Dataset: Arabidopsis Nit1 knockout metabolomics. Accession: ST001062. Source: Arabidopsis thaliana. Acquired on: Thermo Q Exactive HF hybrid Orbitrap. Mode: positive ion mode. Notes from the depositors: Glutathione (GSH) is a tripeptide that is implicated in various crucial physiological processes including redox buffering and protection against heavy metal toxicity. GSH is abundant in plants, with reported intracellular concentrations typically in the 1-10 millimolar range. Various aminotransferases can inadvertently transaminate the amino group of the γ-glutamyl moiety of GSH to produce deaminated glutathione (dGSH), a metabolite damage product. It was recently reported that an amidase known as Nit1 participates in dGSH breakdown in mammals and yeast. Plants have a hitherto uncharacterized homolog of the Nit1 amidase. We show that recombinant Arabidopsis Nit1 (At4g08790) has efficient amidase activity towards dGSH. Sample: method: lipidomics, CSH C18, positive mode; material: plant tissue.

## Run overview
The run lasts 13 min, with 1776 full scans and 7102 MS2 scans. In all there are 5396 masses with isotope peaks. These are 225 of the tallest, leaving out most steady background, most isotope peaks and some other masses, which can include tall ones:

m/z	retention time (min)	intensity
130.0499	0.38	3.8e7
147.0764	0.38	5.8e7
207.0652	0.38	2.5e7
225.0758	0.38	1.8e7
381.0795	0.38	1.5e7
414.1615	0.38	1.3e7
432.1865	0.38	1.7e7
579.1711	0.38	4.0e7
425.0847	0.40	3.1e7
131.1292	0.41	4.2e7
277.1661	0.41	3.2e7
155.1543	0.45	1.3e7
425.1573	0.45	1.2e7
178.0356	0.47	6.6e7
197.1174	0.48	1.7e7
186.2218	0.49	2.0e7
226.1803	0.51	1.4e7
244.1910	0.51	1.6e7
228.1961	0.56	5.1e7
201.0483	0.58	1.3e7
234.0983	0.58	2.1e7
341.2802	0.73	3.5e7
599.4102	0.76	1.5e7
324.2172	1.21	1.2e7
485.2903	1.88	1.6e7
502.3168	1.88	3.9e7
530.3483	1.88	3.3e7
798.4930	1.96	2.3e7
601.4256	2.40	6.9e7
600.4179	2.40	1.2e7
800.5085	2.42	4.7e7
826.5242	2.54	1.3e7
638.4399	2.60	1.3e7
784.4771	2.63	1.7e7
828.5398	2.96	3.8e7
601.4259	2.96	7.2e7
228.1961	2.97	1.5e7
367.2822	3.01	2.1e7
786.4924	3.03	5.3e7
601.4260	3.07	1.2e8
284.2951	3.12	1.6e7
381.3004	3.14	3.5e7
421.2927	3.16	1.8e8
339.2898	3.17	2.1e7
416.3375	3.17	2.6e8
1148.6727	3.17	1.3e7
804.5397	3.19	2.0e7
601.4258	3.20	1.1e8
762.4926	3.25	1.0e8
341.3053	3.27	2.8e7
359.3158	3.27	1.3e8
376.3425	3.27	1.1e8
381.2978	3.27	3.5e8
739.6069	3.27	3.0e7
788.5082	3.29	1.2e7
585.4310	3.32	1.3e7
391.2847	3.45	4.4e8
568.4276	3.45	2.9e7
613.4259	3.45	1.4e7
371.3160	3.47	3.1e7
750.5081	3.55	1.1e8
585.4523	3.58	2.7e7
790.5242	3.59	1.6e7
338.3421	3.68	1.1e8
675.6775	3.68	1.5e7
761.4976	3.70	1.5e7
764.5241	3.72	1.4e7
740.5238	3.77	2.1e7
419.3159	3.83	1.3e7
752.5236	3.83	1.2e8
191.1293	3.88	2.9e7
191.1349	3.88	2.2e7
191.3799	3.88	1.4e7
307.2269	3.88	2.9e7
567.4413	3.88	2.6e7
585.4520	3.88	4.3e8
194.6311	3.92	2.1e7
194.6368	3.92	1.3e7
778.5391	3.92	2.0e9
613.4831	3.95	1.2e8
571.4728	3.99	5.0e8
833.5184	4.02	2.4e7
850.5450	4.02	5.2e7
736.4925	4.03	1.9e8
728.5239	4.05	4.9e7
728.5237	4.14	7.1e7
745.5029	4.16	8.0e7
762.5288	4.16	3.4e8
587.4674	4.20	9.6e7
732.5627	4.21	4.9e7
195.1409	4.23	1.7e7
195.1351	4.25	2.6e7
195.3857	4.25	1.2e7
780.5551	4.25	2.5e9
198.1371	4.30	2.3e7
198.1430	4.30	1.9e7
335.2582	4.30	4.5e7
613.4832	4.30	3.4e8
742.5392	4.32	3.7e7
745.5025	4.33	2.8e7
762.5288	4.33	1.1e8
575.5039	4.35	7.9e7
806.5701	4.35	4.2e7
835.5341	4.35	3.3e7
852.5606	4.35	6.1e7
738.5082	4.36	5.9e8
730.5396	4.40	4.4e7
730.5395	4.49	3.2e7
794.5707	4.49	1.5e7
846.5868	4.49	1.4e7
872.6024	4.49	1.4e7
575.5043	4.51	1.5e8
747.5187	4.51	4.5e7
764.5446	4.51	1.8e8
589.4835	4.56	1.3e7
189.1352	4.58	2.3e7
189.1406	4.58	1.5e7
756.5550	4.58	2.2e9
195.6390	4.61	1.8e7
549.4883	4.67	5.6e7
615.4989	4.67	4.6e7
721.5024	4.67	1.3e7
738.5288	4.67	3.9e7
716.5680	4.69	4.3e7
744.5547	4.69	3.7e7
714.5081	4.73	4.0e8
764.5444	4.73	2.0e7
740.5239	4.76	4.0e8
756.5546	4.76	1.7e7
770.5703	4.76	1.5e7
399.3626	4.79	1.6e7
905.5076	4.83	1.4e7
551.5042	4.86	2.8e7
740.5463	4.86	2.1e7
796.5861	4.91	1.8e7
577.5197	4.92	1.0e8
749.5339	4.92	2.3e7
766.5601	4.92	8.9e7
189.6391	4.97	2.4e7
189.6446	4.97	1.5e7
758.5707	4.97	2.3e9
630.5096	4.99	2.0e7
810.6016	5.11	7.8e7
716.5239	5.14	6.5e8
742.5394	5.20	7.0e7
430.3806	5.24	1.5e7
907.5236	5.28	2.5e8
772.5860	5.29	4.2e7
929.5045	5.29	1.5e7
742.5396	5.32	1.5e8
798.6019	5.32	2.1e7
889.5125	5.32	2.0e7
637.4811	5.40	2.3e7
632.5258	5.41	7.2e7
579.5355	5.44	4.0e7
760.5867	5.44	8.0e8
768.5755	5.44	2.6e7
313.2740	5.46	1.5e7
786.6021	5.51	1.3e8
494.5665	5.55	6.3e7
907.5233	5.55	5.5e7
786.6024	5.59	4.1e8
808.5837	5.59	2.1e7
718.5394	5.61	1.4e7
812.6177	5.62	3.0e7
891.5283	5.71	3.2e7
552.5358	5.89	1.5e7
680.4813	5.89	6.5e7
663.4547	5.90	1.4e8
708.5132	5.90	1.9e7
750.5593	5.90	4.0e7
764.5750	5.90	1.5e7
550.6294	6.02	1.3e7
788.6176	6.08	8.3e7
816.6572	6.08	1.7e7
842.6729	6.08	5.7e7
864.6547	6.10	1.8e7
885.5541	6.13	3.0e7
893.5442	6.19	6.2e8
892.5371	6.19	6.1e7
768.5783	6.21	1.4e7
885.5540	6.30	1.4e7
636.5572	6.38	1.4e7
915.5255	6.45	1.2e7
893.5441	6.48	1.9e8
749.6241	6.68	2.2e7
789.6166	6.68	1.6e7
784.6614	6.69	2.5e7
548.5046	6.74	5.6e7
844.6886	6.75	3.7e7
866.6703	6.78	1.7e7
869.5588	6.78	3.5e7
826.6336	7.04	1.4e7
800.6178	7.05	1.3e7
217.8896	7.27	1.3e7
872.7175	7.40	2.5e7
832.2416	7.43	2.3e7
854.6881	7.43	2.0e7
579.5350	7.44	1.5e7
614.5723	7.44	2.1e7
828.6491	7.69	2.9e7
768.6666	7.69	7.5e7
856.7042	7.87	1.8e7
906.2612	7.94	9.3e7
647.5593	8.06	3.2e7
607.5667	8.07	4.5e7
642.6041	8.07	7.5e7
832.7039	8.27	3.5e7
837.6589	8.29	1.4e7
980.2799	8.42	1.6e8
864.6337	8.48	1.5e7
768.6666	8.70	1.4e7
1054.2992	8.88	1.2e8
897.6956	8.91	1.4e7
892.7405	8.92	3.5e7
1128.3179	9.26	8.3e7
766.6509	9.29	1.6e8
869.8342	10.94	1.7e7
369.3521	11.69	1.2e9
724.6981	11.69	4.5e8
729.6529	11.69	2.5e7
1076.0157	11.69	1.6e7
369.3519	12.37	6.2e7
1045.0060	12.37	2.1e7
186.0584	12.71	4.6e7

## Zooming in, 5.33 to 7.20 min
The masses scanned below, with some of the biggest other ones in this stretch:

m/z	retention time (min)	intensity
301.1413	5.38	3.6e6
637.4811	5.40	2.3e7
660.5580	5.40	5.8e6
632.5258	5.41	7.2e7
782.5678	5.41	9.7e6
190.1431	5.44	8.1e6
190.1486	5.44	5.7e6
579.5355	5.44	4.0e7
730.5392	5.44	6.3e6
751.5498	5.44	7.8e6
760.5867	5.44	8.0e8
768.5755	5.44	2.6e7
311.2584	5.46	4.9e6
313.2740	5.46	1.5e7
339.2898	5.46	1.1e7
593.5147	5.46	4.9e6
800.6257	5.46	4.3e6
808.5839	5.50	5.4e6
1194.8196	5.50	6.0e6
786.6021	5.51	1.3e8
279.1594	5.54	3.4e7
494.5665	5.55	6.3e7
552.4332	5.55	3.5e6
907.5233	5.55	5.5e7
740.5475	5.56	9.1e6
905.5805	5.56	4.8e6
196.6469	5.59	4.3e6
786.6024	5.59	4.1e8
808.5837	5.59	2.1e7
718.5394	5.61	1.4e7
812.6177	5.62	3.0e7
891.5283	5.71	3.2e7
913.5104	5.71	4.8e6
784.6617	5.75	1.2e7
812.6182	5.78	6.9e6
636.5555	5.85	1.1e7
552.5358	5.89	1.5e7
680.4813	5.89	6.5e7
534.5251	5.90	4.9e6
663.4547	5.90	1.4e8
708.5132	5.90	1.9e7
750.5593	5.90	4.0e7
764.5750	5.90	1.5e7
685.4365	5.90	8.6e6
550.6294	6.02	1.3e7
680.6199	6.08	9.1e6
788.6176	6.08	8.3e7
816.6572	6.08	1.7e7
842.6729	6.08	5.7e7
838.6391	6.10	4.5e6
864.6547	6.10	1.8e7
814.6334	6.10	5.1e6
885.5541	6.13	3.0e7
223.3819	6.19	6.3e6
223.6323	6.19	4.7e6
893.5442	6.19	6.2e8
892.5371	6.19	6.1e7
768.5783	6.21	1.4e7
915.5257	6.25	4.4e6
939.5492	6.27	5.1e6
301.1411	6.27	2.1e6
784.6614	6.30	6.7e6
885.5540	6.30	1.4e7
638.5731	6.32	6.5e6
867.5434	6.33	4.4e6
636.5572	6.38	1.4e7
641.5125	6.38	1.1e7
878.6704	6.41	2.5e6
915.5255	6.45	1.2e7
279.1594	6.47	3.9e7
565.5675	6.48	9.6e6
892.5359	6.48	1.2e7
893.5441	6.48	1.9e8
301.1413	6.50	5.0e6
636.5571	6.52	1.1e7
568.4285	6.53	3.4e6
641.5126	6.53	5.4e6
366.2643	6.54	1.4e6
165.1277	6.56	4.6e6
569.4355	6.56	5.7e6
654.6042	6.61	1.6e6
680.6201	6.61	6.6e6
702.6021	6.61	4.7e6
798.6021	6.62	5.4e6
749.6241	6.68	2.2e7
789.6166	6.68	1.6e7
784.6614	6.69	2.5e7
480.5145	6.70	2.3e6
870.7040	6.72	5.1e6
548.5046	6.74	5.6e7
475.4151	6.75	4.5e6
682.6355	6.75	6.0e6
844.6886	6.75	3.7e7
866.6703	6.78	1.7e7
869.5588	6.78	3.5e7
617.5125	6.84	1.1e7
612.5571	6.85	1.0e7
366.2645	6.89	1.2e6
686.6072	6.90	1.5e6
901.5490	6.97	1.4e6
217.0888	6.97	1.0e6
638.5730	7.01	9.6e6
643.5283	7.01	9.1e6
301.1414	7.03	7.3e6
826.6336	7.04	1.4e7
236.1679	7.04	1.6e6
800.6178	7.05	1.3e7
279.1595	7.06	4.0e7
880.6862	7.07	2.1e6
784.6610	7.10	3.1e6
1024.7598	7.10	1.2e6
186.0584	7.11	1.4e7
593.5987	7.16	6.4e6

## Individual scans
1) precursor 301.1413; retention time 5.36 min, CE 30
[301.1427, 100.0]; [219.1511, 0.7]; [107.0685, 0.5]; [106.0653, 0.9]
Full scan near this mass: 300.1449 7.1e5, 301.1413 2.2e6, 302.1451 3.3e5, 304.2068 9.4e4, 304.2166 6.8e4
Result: Ion formula C16H22NaO4+; adduct and structure open. Another ion of the same compound would help confirm this.

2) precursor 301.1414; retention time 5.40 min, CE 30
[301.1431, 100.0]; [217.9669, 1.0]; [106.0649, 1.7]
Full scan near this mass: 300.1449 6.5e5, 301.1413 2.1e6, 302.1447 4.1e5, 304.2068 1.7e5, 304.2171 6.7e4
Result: Ion formula C16H22NaO4+; adduct and structure open. Another ion of the same compound would help confirm this.

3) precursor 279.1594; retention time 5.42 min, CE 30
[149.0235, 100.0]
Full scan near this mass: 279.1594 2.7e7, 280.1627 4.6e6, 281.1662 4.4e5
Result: Tentatively Dibutyl phthalate, CCCCOC(=O)c1ccccc1C(=O)OCCCC or a related isomer (C16H22O4, [M+H]+).
Assigned peaks:
- 149.0235 C8H5O3+
Ranked candidates for C16H22O4 [M+H]+:
- Dibutyl phthalate, CCCCOC(=O)c1ccccc1C(=O)OCCCC: 0.48
- Diisobutyl phthalate, CC(C)COC(=O)c1ccccc1C(=O)OCC(C)C: 0.07
- Octyl hydrogen phthalate, CCCCCCCCOC(=O)c1ccccc1C(=O)O: 0.05
- MEHP, CCCCC(CC)COC(=O)c1ccccc1C(=O)O: 0.04
- something else: 0.36

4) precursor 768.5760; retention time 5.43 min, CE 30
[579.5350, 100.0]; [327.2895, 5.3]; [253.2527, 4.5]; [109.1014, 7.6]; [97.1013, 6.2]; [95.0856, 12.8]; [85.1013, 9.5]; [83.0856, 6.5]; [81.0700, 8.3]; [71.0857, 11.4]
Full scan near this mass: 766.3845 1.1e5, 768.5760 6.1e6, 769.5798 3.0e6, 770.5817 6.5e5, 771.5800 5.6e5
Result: phosphatidylglycerol (or its isomer BMP); PG 34:0; C40H79O10P; [M+NH4]+.
Assigned peaks:
- 71.0857 C5H11+
- 81.0700 C6H9+
- 83.0856 C6H11+
- 85.1013 C6H13+
- 95.0856 C7H11+
- 97.1013 C7H13+
- 109.1014 C8H13+
- 253.2527 C17H33O+
- 327.2895 C20H39O3+
- 579.5350 C37H71O4+

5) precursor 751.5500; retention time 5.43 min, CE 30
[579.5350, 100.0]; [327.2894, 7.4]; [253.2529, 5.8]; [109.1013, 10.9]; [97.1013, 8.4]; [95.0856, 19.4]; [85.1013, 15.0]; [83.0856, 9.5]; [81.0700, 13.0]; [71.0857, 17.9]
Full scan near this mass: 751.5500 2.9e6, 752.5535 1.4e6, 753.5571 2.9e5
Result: Appears at about the same time as scan 4, and together they fit one molecule, C40H79O10P, as [M+NH4]+ there and [M+H]+ here. That would make the ion C40H80O10P+.
Assigned peaks:
- 71.0857 C5H11+
- 81.0700 C6H9+
- 83.0856 C6H11+
- 85.1013 C6H13+
- 95.0856 C7H11+
- 97.1013 C7H13+
- 109.1013 C8H13+
- 253.2529 C17H33O+
- 327.2894 C20H39O3+
- 579.5350 C37H71O4+

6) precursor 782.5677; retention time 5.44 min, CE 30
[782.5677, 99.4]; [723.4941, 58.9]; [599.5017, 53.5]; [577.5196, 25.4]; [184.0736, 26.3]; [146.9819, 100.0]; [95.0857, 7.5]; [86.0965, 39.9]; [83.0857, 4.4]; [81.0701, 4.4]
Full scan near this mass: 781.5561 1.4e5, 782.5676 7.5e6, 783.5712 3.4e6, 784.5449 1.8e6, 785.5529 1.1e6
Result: Likely the lipid PC 34:1 (C42H82NO8P, [M+Na]+).
Assigned peaks:
- 81.0701 C6H9+
- 83.0857 C6H11+
- 86.0965 C5H12N+
- 95.0857 C7H11+
- 146.9819 C2H5NaO4P+
- 577.5196 C37H69O4+
- 599.5017 C37H68NaO4+
- 723.4941 C39H73NaO8P+ (C3H9N lost)
- 782.5677 C42H82NNaO8P+ precursor

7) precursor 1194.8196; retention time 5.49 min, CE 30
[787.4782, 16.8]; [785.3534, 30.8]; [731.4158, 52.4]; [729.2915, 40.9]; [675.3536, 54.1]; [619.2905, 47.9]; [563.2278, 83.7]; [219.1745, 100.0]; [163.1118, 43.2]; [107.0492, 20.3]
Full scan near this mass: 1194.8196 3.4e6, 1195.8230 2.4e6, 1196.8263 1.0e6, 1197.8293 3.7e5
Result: [M+NH4]+ of C73H108O12, probably Antioxidant 1010, CC(C)(C)c1cc(CCC(=O)OCC(COC(=O)CCc2cc(C(C)(C)C)c(O)c(C(C)(C)C)c2)(COC(=O)CCc2cc(C(C)(C)C)c(O)c(C(C)(C)C)c2)COC(=O)CCc2cc(C(C)(C)C)c(O)c(C(C)(C)C)c2)cc(C(C)(C)C)c1O.
Assigned peaks:
- 107.0492 C7H7O+ hydroxybenzyl
- 163.1118 C11H15O+
- 219.1745 C15H23O+ (piece *Cc1cc(C(C)(C)C)c(O)c(C(C)(C)C)c1)
- 675.3536 C40H51O9+
- 729.2915 C41H45O12+
- 731.4158 C44H59O9+
- 785.3534 C45H53O12+
- 787.4782 C48H67O9+
Ranked candidates for C73H108O12 [M+NH4]+:
- Antioxidant 1010, CC(C)(C)c1cc(CCC(=O)OCC(COC(=O)CCc2cc(C(C)(C)C)c(O)c(C(C)(C)C)c2)(COC(=O)CCc2cc(C(C)(C)C)c(O)c(C(C)(C)C)c2)COC(=O)CCc2cc(C(C)(C)C)c(O)c(C(C)(C)C)c2)cc(C(C)(C)C)c1O: 0.85
- something else: 0.15

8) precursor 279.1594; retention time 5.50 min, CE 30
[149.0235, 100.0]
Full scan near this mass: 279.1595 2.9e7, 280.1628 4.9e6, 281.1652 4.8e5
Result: Tentatively Dibutyl phthalate, CCCCOC(=O)c1ccccc1C(=O)OCCCC or a related isomer (C16H22O4, [M+H]+). Class: Benzene and substituted derivatives.
Assigned peaks:
- 149.0235 C8H5O3+
Ranked candidates for C16H22O4 [M+H]+:
- Dibutyl phthalate, CCCCOC(=O)c1ccccc1C(=O)OCCCC: 0.48
- Diisobutyl phthalate, CC(C)COC(=O)c1ccccc1C(=O)OCC(C)C: 0.07
- Octyl hydrogen phthalate, CCCCCCCCOC(=O)c1ccccc1C(=O)O: 0.05
- MEHP, CCCCC(CC)COC(=O)c1ccccc1C(=O)O: 0.04
- something else: 0.36

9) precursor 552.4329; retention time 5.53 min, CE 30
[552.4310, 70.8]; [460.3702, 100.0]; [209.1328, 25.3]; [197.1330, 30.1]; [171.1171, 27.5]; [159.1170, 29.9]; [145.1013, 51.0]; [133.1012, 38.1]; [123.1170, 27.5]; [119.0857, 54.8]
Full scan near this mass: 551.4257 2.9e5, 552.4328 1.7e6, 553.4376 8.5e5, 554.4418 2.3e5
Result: Low-mass fragments fit 171.1171 C13H15+, 159.1170 C12H15+, 145.1013 C11H13+, 133.1012 C10H13+, 123.1170 C9H15+, 119.0857 C9H11+.

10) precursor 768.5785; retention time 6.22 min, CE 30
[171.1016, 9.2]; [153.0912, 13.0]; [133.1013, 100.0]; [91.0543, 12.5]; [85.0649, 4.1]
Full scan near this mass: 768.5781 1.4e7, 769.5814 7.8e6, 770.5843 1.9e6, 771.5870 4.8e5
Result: Ion C47H78NO7+, likely [M+NH4]+ of C47H74O7; structure open.
Assigned peaks:
- 85.0649 C5H9O+
- 91.0543 C7H7+
- 133.1013 C10H13+
- 153.0912 C9H13O2+
- 171.1016 C9H15O3+
Ranked candidates for C47H74O7 [M+NH4]+:
- CCCCCCCCCCCCCCCCCC(=O)OCC(O)C1OC(c2ccc(CCC)cc2)OC2C(CCC)OC(c3ccc(CCC)cc3)OC12 (in silico): 0.08
- CCCCCCCCCCCCCCCCCC(=O)OC(CO)C1OC(c2ccc(CCC)cc2)OC2C(CCC)OC(c3ccc(CCC)cc3)OC12 (in silico): 0.05
- something else: 0.87

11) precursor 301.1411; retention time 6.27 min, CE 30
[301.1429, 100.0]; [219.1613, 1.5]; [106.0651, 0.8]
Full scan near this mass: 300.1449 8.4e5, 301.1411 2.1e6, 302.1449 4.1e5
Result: Ion formula C16H22NaO4+; adduct and structure open. Another ion of the same compound would help confirm this.

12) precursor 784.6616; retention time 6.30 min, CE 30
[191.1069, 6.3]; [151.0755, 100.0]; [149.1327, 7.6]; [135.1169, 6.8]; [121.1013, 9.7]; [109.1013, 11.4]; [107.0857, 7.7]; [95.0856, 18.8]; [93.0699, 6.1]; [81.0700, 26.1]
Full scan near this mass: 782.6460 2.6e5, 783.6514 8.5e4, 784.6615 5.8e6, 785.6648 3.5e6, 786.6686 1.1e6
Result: Tentative composition C53H86NO3+.
Assigned peaks:
- 81.0700 C6H9+
- 93.0699 C7H9+
- 95.0856 C7H11+
- 107.0857 C8H11+
- 109.1013 C8H13+
- 121.1013 C9H13+
- 135.1169 C10H15+
- 149.1327 C11H17+
- 151.0755 C9H11O2+
- 191.1069 C12H15O2+

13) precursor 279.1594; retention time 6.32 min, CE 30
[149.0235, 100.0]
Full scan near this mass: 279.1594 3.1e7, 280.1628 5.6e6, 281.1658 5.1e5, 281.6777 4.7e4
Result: Tentatively Dibutyl phthalate, CCCCOC(=O)c1ccccc1C(=O)OCCCC or a related isomer (C16H22O4, [M+H]+). Class: Benzene and substituted derivatives.
Assigned peaks:
- 149.0235 C8H5O3+
Ranked candidates for C16H22O4 [M+H]+:
- Dibutyl phthalate, CCCCOC(=O)c1ccccc1C(=O)OCCCC: 0.48
- Diisobutyl phthalate, CC(C)COC(=O)c1ccccc1C(=O)OCC(C)C: 0.08
- Octyl hydrogen phthalate, CCCCCCCCOC(=O)c1ccccc1C(=O)O: 0.05
- MEHP, CCCCC(CC)COC(=O)c1ccccc1C(=O)O: 0.04
- something else: 0.35

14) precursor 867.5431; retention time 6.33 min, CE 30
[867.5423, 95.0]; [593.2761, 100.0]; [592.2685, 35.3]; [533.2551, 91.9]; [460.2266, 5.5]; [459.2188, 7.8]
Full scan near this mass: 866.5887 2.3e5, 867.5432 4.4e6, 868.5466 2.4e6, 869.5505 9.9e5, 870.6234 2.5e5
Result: Tentative composition C55H71N4O5+.
Assigned peaks:
- 459.2188 C30H27N4O+
- 533.2551 C33H33N4O3+
- 592.2685 C35H36N4O5+•
- 593.2761 C35H37N4O5+
- 867.5423 C55H71N4O5+ precursor

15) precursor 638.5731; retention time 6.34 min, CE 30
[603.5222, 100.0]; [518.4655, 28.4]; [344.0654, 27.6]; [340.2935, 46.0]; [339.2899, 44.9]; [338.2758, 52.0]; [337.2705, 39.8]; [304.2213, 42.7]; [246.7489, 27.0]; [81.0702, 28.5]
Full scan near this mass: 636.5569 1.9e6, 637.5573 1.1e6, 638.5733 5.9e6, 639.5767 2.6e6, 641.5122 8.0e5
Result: Tentative composition C39H76NO5+.

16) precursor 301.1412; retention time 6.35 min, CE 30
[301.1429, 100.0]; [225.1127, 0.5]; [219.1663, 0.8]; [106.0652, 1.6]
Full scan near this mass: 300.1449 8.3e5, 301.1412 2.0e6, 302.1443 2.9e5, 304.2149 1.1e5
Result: Ion formula C16H22NaO4+; adduct and structure open. Another ion of the same compound would help confirm this.

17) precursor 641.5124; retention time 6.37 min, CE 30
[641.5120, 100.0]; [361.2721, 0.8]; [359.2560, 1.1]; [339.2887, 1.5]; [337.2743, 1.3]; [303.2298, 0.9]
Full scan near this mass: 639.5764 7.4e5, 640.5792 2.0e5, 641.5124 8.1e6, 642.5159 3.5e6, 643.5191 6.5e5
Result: Ion formula C39H70NaO5+; adduct and structure open. Class: Glycerolipids.
Assigned peaks:
- 303.2298 C18H32NaO2+
- 337.2743 C21H37O3+
- 359.2560 C21H36NaO3+
- 361.2721 C21H38NaO3+
- 641.5120 C39H70NaO5+ precursor

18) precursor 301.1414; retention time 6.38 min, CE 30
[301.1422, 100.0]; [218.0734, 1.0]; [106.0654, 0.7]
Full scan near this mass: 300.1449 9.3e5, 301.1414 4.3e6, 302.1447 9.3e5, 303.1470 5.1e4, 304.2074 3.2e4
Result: Ion formula C16H22NaO4+; adduct and structure open. Another ion of the same compound would help confirm this.

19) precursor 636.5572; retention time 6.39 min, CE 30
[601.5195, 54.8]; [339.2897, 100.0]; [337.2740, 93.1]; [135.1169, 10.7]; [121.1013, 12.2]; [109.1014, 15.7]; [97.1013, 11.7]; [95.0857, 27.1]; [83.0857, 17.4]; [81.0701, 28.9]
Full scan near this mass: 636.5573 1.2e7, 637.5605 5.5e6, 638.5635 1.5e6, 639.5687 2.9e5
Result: Fragments are those of a diacylglycerol. Mass fits DG 18:1_18:2, C39H70O5, as [M+NH4]+.
Assigned peaks:
- 81.0701 C6H9+
- 83.0857 C6H11+
- 95.0857 C7H11+
- 97.1013 C7H13+
- 109.1014 C8H13+
- 121.1013 C9H13+
- 135.1169 C10H15+
- 337.2740 C21H37O3+
- 339.2897 C21H39O3+
- 601.5195 C39H69O4+ (H2O + NH3 lost)

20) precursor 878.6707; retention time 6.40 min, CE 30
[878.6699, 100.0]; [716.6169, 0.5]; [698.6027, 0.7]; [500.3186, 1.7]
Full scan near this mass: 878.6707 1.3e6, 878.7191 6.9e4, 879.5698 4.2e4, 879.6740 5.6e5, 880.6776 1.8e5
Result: Ion C49H93NNaO10+, likely [M+Na]+ of C49H93NO10; structure open. A better scan would help confirm this.
Assigned peaks:
- 500.3186 C24H47NNaO8+
- 716.6169 C43H83NNaO5+
- 878.6699 C49H93NNaO10+ precursor

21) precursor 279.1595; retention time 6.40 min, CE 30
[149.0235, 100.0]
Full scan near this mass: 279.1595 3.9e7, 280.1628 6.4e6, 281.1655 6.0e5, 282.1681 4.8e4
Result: Tentatively Dibutyl phthalate, CCCCOC(=O)c1ccccc1C(=O)OCCCC or a related isomer (C16H22O4, [M+H]+). Class: Benzene and substituted derivatives.
Assigned peaks:
- 149.0235 C8H5O3+
Ranked candidates for C16H22O4 [M+H]+:
- Dibutyl phthalate, CCCCOC(=O)c1ccccc1C(=O)OCCCC: 0.48
- Diisobutyl phthalate, CC(C)COC(=O)c1ccccc1C(=O)OCC(C)C: 0.06
- Octyl hydrogen phthalate, CCCCCCCCOC(=O)c1ccccc1C(=O)O: 0.05
- Butyl isobutyl phthalate, CCCCOC(=O)c1ccccc1C(=O)OCC(C)C: 0.04
- something else: 0.37

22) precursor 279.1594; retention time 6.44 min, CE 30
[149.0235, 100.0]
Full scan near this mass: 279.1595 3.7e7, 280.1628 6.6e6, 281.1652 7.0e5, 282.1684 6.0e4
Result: Tentatively Dibutyl phthalate, CCCCOC(=O)c1ccccc1C(=O)OCCCC or a related isomer (C16H22O4, [M+H]+). Class: Benzene and substituted derivatives.
Assigned peaks:
- 149.0235 C8H5O3+
Ranked candidates for C16H22O4 [M+H]+:
- Dibutyl phthalate, CCCCOC(=O)c1ccccc1C(=O)OCCCC: 0.48
- Diisobutyl phthalate, CC(C)COC(=O)c1ccccc1C(=O)OCC(C)C: 0.07
- Octyl hydrogen phthalate, CCCCCCCCOC(=O)c1ccccc1C(=O)O: 0.05
- something else: 0.40

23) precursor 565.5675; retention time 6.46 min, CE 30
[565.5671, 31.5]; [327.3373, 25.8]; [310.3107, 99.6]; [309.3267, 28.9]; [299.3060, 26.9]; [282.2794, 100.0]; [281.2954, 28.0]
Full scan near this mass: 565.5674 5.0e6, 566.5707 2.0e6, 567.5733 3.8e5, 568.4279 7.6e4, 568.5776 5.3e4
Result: [M+H]+ of C36H72N2O2; probably N-[2-(hexadecanoylamino)ethyl]octadecanamide, CCCCCCCCCCCCCCCCCC(=O)NCCNC(=O)CCCCCCCCCCCCCCC or a near isomer.
Assigned peaks:
- 281.2954 C18H37N2+
- 282.2794 C18H36NO+
- 299.3060 C18H39N2O+
- 309.3267 C20H41N2+
- 310.3107 C20H40NO+
- 327.3373 C20H43N2O+
- 565.5671 C36H73N2O2+ precursor

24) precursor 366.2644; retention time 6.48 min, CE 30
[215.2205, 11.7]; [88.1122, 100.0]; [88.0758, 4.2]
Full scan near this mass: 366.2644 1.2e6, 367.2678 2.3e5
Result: Tentative composition C21H36NO4+.
Assigned peaks:
- 88.0758 C4H10NO+
- 88.1122 C5H14N+

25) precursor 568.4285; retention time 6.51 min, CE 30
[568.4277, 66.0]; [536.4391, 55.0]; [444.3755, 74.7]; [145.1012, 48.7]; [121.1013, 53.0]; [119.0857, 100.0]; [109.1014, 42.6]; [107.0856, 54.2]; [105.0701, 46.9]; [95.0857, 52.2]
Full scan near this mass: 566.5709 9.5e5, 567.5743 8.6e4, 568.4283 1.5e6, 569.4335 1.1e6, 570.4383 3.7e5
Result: Ranked ion formulas (unconfirmed): C36H59NO2P+ 0.25. Low-mass fragments fit 145.1012 C11H13+, 121.1013 C9H13+, 119.0857 C9H11+, 109.1014 C8H13+, 107.0856 C8H11+, 105.0701 C8H9+, 95.0857 C7H11+.

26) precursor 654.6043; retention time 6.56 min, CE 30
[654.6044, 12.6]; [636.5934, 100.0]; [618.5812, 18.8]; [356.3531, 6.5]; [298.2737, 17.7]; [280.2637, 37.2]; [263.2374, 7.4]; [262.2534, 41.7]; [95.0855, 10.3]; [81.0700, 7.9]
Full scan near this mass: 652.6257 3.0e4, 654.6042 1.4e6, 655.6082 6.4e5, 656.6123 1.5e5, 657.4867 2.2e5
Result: A weak lead: Cer 40:1;O4, C40H79NO5, [M+H]+.
Assigned peaks:
- 81.0700 C6H9+
- 95.0855 C7H11+
- 262.2534 C18H32N+
- 263.2374 C18H31O+
- 280.2637 C18H34NO+
- 298.2737 C18H36NO2+
- 356.3531 C22H46NO2+
- 618.5812 C40H76NO3+ (2 H2O lost)
- 636.5934 C40H78NO4+ (H2O lost)
- 654.6044 C40H80NO5+ precursor

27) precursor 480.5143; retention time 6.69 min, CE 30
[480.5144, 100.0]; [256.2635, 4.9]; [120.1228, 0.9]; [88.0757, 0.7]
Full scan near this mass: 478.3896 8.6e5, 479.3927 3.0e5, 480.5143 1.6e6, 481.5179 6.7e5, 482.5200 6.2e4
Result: Ion formula C32H66NO+; adduct and structure open.
Assigned peaks:
- 88.0757 C4H10NO+
- 256.2635 C16H34NO+
- 480.5144 C32H66NO+ precursor

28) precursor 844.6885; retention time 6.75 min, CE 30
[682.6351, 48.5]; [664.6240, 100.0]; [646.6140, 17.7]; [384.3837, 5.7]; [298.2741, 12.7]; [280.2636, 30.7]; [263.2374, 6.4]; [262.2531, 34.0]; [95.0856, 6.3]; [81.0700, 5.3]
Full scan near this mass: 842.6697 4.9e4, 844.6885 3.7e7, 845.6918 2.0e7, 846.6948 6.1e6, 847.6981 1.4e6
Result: Ion C48H94NO10+, likely [M+H]+ of C48H93NO10; structure open. Class: Sphingolipids.
Assigned peaks:
- 81.0700 C6H9+
- 95.0856 C7H11+
- 262.2531 C18H32N+
- 263.2374 C18H31O+
- 280.2636 C18H34NO+
- 298.2741 C18H36NO2+
- 384.3837 C24H50NO2+
- 646.6140 C42H80NO3+
- 664.6240 C42H82NO4+
- 682.6351 C42H84NO5+

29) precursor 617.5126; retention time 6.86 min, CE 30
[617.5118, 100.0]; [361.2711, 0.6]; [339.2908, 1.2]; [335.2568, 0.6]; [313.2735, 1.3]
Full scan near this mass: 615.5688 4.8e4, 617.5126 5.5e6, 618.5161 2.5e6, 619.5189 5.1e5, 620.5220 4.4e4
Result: Tentative composition C37H70NaO5+.
Assigned peaks:
- 313.2735 C19H37O3+
- 335.2568 C19H36NaO3+
- 339.2908 C21H39O3+
- 361.2711 C21H38NaO3+
- 617.5118 C37H70NaO5+ precursor

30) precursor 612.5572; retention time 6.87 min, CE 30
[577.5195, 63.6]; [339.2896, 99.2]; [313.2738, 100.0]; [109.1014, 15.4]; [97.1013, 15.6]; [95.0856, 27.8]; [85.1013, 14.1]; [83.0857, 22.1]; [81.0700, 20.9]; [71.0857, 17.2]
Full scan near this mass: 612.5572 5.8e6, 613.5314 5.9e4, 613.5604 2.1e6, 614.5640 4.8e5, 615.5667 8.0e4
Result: The fragments point to diacylglycerol: DG 16:0_18:1, C37H70O5, [M+NH4]+.
Assigned peaks:
- 71.0857 C5H11+
- 81.0700 C6H9+
- 83.0857 C6H11+
- 85.1013 C6H13+
- 95.0856 C7H11+
- 97.1013 C7H13+
- 109.1014 C8H13+
- 313.2738 C19H37O3+
- 339.2896 C21H39O3+
- 577.5195 C37H69O4+ (H2O + NH3 lost)

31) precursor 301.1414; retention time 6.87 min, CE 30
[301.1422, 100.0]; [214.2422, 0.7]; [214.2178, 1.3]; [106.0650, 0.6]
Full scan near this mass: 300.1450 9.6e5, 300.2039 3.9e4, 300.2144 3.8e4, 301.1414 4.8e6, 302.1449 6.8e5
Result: Tentative composition C16H22NaO4+. A better scan would help confirm this.

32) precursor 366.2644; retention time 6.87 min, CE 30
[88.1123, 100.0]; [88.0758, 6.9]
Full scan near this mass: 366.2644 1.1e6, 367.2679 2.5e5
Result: Tentative composition C21H36NO4+.
Assigned peaks:
- 88.0758 C4H10NO+
- 88.1123 C5H14N+

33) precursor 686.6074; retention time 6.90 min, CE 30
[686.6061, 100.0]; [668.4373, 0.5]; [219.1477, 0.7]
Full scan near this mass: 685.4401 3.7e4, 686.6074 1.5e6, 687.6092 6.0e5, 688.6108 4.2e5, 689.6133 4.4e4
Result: Likely the lipid Cer 42:2;O3 (C42H81NO4, [M+Na]+). Another ion of the same compound would help confirm this.

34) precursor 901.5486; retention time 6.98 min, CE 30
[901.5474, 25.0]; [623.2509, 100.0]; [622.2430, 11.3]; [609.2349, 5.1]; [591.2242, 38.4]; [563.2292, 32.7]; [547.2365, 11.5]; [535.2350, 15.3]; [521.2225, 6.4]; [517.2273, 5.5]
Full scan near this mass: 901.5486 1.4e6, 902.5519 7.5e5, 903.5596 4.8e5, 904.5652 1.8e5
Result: Ion C55H73N4O7+, likely [M+H]+ of C55H72N4O7; structure open. Class: Tetrapyrroles and derivatives.
Assigned peaks:
- 535.2350 C32H31N4O4+
- 547.2365 C35H33NO5+•
- 563.2292 C33H31N4O5+
- 591.2242 C34H31N4O6+
- 609.2349 C34H33N4O7+
- 622.2430 C35H34N4O7+•
- 623.2509 C35H35N4O7+
- 901.5474 C55H73N4O7+ precursor

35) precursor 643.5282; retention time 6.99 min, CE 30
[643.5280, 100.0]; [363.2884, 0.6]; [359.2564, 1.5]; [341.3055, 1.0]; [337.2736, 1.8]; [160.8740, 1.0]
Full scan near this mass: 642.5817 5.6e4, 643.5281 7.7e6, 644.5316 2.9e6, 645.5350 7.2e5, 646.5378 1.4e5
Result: Ion C39H72NaO5+, likely [M+Na]+ of C39H72O5; structure open.
Assigned peaks:
- 337.2736 C21H37O3+
- 341.3055 C21H41O3+
- 359.2564 C21H36NaO3+
- 363.2884 C21H40NaO3+
- 643.5280 C39H72NaO5+ precursor

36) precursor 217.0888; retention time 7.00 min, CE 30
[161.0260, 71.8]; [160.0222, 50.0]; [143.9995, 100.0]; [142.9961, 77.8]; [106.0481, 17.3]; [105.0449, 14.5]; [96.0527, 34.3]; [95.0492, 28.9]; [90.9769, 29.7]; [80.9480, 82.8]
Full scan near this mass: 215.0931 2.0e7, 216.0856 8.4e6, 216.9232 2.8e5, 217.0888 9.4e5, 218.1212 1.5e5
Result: Losses from the precursor: C4H8 to 161.0260. Low-mass fragments fit 95.0492 C6H7O+.

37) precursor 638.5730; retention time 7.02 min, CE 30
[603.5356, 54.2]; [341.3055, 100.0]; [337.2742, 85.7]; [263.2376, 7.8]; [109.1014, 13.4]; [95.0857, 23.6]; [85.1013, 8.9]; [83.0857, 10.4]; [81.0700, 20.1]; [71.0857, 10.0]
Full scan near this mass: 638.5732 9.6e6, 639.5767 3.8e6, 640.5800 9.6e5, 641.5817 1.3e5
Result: Comes out with scan 35, and together they fit one molecule, C39H72O5, as [M+Na]+ there and [M+NH4]+ here. Level 3: DG 18:0_18:2 | C39H72O5 | [M+NH4]+.
Assigned peaks:
- 71.0857 C5H11+
- 81.0700 C6H9+
- 83.0857 C6H11+
- 85.1013 C6H13+
- 95.0857 C7H11+
- 109.1014 C8H13+
- 263.2376 C18H31O+
- 337.2742 C21H37O3+
- 341.3055 C21H41O3+
- 603.5356 C39H71O4+ (H2O + NH3 lost)

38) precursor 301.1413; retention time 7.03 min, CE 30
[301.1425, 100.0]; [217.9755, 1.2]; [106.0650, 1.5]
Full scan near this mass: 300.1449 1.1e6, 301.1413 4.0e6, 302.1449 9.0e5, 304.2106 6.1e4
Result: Tentative composition C16H22NaO4+. A better scan would help confirm this.

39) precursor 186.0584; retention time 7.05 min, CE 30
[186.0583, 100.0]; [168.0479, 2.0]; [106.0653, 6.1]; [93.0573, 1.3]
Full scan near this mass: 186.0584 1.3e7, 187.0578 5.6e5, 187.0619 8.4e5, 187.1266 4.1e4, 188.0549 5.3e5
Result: Tentative composition C8H12NO2S+. This spectrum alone may not be enough to confirm it.
Assigned peaks:
- 93.0573 C6H7N+•
- 106.0653 C7H8N+ (CH4O2S lost)
- 168.0479 C8H10NOS+ (H2O lost)
- 186.0583 C8H12NO2S+ precursor

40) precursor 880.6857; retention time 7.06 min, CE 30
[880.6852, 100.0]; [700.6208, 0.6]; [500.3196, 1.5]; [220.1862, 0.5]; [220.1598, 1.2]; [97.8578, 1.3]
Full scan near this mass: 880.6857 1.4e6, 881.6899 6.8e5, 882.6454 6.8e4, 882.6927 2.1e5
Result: Ion C49H95NNaO10+, likely [M+Na]+ of C49H95NO10; structure open.

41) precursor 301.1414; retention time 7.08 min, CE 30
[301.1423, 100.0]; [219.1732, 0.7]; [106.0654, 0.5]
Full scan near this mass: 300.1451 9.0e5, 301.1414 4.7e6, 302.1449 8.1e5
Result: Tentative composition C16H22NaO4+. A better scan would help confirm this.

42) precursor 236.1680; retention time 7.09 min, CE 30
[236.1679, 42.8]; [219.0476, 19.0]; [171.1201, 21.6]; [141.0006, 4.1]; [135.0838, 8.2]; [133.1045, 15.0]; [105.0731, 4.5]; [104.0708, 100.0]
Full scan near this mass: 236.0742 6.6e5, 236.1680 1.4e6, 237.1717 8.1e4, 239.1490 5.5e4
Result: Ranked ion formulas (unconfirmed): C11H26NO2S+ 0.85. If right, neutral C11H25NO2S, [M+H]+. Assuming C11H26NO2S+: peaks explained: 171.1201 C10H19S+, 135.0838 C6H15OS+, 133.1045 C7H17S+, 104.0708 C4H10NO2+.

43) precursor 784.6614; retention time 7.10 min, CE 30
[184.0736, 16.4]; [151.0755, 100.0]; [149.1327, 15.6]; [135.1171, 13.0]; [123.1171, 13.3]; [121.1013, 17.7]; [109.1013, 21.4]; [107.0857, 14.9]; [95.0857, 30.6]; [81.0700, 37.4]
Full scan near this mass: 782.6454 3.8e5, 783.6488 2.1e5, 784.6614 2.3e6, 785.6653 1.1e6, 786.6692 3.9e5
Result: Tentative composition C53H86NO3+.
Assigned peaks:
- 81.0700 C6H9+
- 95.0857 C7H11+
- 107.0857 C8H11+
- 109.1013 C8H13+
- 121.1013 C9H13+
- 123.1171 C9H15+
- 135.1171 C10H15+
- 149.1327 C11H17+
- 151.0755 C9H11O2+

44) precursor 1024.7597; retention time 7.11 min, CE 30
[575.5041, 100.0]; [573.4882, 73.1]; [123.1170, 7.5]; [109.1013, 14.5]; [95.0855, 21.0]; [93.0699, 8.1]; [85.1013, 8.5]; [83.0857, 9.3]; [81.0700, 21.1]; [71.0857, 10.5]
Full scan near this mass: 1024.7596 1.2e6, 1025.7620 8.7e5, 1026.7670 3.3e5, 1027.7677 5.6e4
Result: Low-mass fragments fit 123.1170 C9H15+, 109.1013 C8H13+, 95.0855 C7H11+, 93.0699 C7H9+, 85.1013 C6H13+, 83.0857 C6H11+, 81.0700 C6H9+, 71.0857 C5H11+.

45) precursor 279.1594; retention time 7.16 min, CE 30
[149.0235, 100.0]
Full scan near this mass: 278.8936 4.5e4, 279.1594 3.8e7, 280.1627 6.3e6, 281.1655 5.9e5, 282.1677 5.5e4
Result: Tentatively Dibutyl phthalate, CCCCOC(=O)c1ccccc1C(=O)OCCCC or a related isomer (C16H22O4, [M+H]+).
Assigned peaks:
- 149.0235 C8H5O3+
Ranked candidates for C16H22O4 [M+H]+:
- Dibutyl phthalate, CCCCOC(=O)c1ccccc1C(=O)OCCCC: 0.48
- Diisobutyl phthalate, CC(C)COC(=O)c1ccccc1C(=O)OCC(C)C: 0.07
- Octyl hydrogen phthalate, CCCCCCCCOC(=O)c1ccccc1C(=O)O: 0.05
- MEHP, CCCCC(CC)COC(=O)c1ccccc1C(=O)O: 0.04
- something else: 0.36

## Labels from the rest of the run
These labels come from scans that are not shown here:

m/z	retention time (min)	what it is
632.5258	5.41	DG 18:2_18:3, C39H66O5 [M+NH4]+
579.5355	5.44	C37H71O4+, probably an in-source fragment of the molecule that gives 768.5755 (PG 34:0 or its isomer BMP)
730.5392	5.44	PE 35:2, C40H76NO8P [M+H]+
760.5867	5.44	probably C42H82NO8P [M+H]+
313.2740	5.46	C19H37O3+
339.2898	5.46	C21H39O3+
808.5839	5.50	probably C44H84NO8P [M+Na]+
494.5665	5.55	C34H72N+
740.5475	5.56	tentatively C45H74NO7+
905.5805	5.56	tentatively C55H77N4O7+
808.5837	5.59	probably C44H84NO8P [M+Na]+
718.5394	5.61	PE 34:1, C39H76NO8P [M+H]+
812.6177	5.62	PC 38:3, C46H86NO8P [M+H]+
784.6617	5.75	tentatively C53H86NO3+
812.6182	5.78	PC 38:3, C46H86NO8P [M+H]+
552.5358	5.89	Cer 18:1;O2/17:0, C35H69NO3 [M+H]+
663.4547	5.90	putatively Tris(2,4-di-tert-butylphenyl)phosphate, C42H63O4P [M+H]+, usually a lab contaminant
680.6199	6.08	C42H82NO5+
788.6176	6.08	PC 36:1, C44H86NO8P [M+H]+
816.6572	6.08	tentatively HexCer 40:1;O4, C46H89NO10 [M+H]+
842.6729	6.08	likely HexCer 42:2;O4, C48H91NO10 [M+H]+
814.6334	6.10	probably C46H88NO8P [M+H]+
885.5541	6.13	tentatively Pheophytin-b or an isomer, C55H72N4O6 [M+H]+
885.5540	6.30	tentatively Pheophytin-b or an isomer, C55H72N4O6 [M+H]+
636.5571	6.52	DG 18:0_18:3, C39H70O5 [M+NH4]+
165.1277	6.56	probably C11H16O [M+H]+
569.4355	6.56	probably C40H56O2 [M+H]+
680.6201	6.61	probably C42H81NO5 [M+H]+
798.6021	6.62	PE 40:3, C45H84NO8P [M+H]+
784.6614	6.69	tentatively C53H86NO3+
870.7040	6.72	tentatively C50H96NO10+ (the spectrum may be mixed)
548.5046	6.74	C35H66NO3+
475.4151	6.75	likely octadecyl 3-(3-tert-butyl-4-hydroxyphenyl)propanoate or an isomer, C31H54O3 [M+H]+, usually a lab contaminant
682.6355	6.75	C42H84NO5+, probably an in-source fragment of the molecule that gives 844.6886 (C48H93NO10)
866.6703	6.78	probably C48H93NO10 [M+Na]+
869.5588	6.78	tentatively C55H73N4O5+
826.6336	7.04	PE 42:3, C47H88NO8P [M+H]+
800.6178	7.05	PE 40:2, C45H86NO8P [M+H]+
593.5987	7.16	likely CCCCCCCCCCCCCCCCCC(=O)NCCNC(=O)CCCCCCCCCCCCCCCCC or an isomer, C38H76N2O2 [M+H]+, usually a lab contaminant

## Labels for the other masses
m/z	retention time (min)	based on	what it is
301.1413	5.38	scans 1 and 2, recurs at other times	probably C16H22NaO4+ (perhaps background, or a peak's tail)
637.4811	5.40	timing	probably [M+Na]+ of the molecule that gives 632.5258 (DG 18:2_18:3)
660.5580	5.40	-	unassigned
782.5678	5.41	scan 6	likely PC 34:1, C42H82NO8P [M+Na]+
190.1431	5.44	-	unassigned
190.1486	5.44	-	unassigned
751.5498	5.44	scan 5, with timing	probably [M+H]+ of the molecule that gives 768.5755 (PG 34:0 or its isomer BMP)
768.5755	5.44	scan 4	PG 34:0 or its isomer BMP, C40H79O10P [M+NH4]+
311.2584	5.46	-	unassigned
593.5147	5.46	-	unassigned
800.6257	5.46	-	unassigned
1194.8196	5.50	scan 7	likely Antioxidant 1010, C73H108O12 [M+NH4]+, usually a lab contaminant
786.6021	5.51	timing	probably [M+H]+ of the molecule that gives 808.5839 (C44H84NO8P)
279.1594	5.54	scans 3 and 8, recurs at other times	tentatively Dibutyl phthalate or an isomer, C16H22O4 [M+H]+, usually a lab contaminant (perhaps background, or a peak's tail)
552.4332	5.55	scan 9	unassigned
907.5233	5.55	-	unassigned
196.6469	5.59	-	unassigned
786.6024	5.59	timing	probably [M+H]+ of the molecule that gives 808.5837 (C44H84NO8P)
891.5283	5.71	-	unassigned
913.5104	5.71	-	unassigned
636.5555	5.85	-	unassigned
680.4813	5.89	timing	probably [M+NH4]+ of the molecule that gives 663.4547 (putatively Tris(2,4-di-tert-butylphenyl)phosphate), usually a lab contaminant
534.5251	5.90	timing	probably [M+H-H2O]+ of the molecule that gives 552.5358 (Cer 18:1;O2/17:0)
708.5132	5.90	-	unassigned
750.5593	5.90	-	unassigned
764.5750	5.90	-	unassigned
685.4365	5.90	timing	probably [M+Na]+ of the molecule that gives 663.4547 (putatively Tris(2,4-di-tert-butylphenyl)phosphate), usually a lab contaminant
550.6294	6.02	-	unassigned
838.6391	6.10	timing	probably [M+Na]+ of the molecule that gives 816.6572 (tentatively HexCer 40:1;O4)
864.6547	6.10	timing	probably [M+Na]+ of the molecule that gives 842.6729 (likely HexCer 42:2;O4)
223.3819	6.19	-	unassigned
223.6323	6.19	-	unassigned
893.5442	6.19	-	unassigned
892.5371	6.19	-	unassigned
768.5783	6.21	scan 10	probably C47H74O7 [M+NH4]+
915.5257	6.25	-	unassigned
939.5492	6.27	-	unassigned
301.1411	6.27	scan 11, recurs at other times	probably C16H22NaO4+ (perhaps background, or a peak's tail)
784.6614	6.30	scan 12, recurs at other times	tentatively C53H86NO3+ (perhaps background, or a peak's tail)
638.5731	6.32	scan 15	tentatively C39H76NO5+
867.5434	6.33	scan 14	tentatively C55H71N4O5+
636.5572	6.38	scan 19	DG 18:1_18:2, C39H70O5 [M+NH4]+
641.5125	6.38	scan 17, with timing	probably [M+Na]+ of the molecule that gives 636.5572 (DG 18:1_18:2)
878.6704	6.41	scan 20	probably C49H93NO10 [M+Na]+
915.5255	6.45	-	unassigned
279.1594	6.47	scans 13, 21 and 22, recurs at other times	tentatively Dibutyl phthalate or an isomer, C16H22O4 [M+H]+, usually a lab contaminant (perhaps background, or a peak's tail)
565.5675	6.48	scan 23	likely N-[2-(hexadecanoylamino)ethyl]octadecanamide or an isomer, C36H72N2O2 [M+H]+, usually a lab contaminant
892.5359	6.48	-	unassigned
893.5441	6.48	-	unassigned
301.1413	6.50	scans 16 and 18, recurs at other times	probably C16H22NaO4+ (perhaps background, or a peak's tail)
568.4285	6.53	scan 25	unassigned
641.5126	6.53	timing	probably [M+Na]+ of the molecule that gives 636.5571 (DG 18:0_18:3)
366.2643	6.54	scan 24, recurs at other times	tentatively C21H36NO4+ (perhaps background, or a peak's tail)
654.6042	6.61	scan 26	tentatively Cer 40:1;O4, C40H79NO5 [M+H]+
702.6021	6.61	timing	probably [M+Na]+ of the molecule that gives 680.6201 (C42H81NO5)
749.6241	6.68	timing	probably [M+H-H2O]+ of the molecule that gives 784.6614 (tentatively C53H82O3)
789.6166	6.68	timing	probably [M+Na]+ of the molecule that gives 784.6614 (tentatively C53H82O3)
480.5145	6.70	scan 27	C32H66NO+
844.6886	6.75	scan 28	probably C48H93NO10 [M+H]+
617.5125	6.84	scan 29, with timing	probably [M+Na]+ of the molecule that gives 612.5571 (DG 16:0_18:1)
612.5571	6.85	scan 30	DG 16:0_18:1, C37H70O5 [M+NH4]+
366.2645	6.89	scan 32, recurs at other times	tentatively C21H36NO4+ (perhaps background, or a peak's tail)
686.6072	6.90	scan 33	likely Cer 42:2;O3, C42H81NO4 [M+Na]+
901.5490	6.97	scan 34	probably C55H72N4O7 [M+H]+
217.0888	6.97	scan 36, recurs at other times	unassigned (perhaps background, or a peak's tail)
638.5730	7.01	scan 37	DG 18:0_18:2, C39H72O5 [M+NH4]+
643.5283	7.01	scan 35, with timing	probably [M+Na]+ of the molecule that gives 638.5730 (DG 18:0_18:2)
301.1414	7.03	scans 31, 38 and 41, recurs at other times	tentatively C16H22NaO4+ (perhaps background, or a peak's tail)
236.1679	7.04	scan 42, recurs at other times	unassigned (perhaps background, or a peak's tail)
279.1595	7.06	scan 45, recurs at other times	tentatively Dibutyl phthalate or an isomer, C16H22O4 [M+H]+, usually a lab contaminant (perhaps background, or a peak's tail)
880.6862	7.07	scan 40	probably C49H95NO10 [M+Na]+
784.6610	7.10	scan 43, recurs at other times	tentatively C53H86NO3+ (perhaps background, or a peak's tail)
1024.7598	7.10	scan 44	unassigned
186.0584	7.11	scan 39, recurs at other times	tentatively C8H12NO2S+ (perhaps background, or a peak's tail)

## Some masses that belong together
- At 5.41 min, 2 masses probably come from one molecule, DG 18:2_18:3 (C39H66O5): 632.5258 [M+NH4]+ and 637.4811 [M+Na]+.
- At 5.44 min, 3 masses probably come from one molecule, PG 34:0 or its isomer BMP (C40H79O10P): 768.5755 [M+NH4]+, 751.5498 [M+H]+ and 579.5355 fragment.
- At 5.50 min, 2 masses probably come from one molecule, C44H84NO8P: 808.5839 [M+Na]+ and 786.6021 [M+H]+.
- At 5.59 min, 2 masses probably come from one molecule, C44H84NO8P: 808.5837 [M+Na]+ and 786.6024 [M+H]+.
- At 5.89 min, 2 masses probably come from one molecule, Cer 18:1;O2/17:0 (C35H69NO3): 552.5358 [M+H]+ and 534.5251 [M+H-H2O]+.
- At 5.90 min, 3 masses probably come from one molecule, putatively Tris(2,4-di-tert-butylphenyl)phosphate (C42H63O4P), usually a lab contaminant: 663.4547 [M+H]+, 685.4365 [M+Na]+ and 680.4813 [M+NH4]+.
- At 6.08 min, 2 masses probably come from one molecule, likely HexCer 42:2;O4 (C48H91NO10): 842.6729 [M+H]+ and 864.6547 [M+Na]+.
- At 6.08 min, 2 masses probably come from one molecule, tentatively HexCer 40:1;O4 (C46H89NO10): 816.6572 [M+H]+ and 838.6391 [M+Na]+.
- At 6.38 min, 2 masses probably come from one molecule, DG 18:1_18:2 (C39H70O5): 636.5572 [M+NH4]+ and 641.5125 [M+Na]+.
- At 6.52 min, 2 masses probably come from one molecule, DG 18:0_18:3 (C39H70O5): 636.5571 [M+NH4]+ and 641.5126 [M+Na]+.
- At 6.61 min, 2 masses probably come from one molecule, C42H81NO5: 680.6201 [M+H]+ and 702.6021 [M+Na]+.
- At 6.69 min, 3 masses probably come from one molecule, C53H82O3: 784.6614 [M+NH4]+, 789.6166 [M+Na]+ and 749.6241 [M+H-H2O]+.
- At 6.75 min, 2 masses probably come from one molecule, C48H93NO10: 844.6886 [M+H]+ and 682.6355 fragment.
- At 6.85 min, 2 masses probably come from one molecule, DG 16:0_18:1 (C37H70O5): 612.5571 [M+NH4]+ and 617.5125 [M+Na]+.
- At 7.01 min, 2 masses probably come from one molecule, DG 18:0_18:2 (C39H72O5): 638.5730 [M+NH4]+ and 643.5283 [M+Na]+.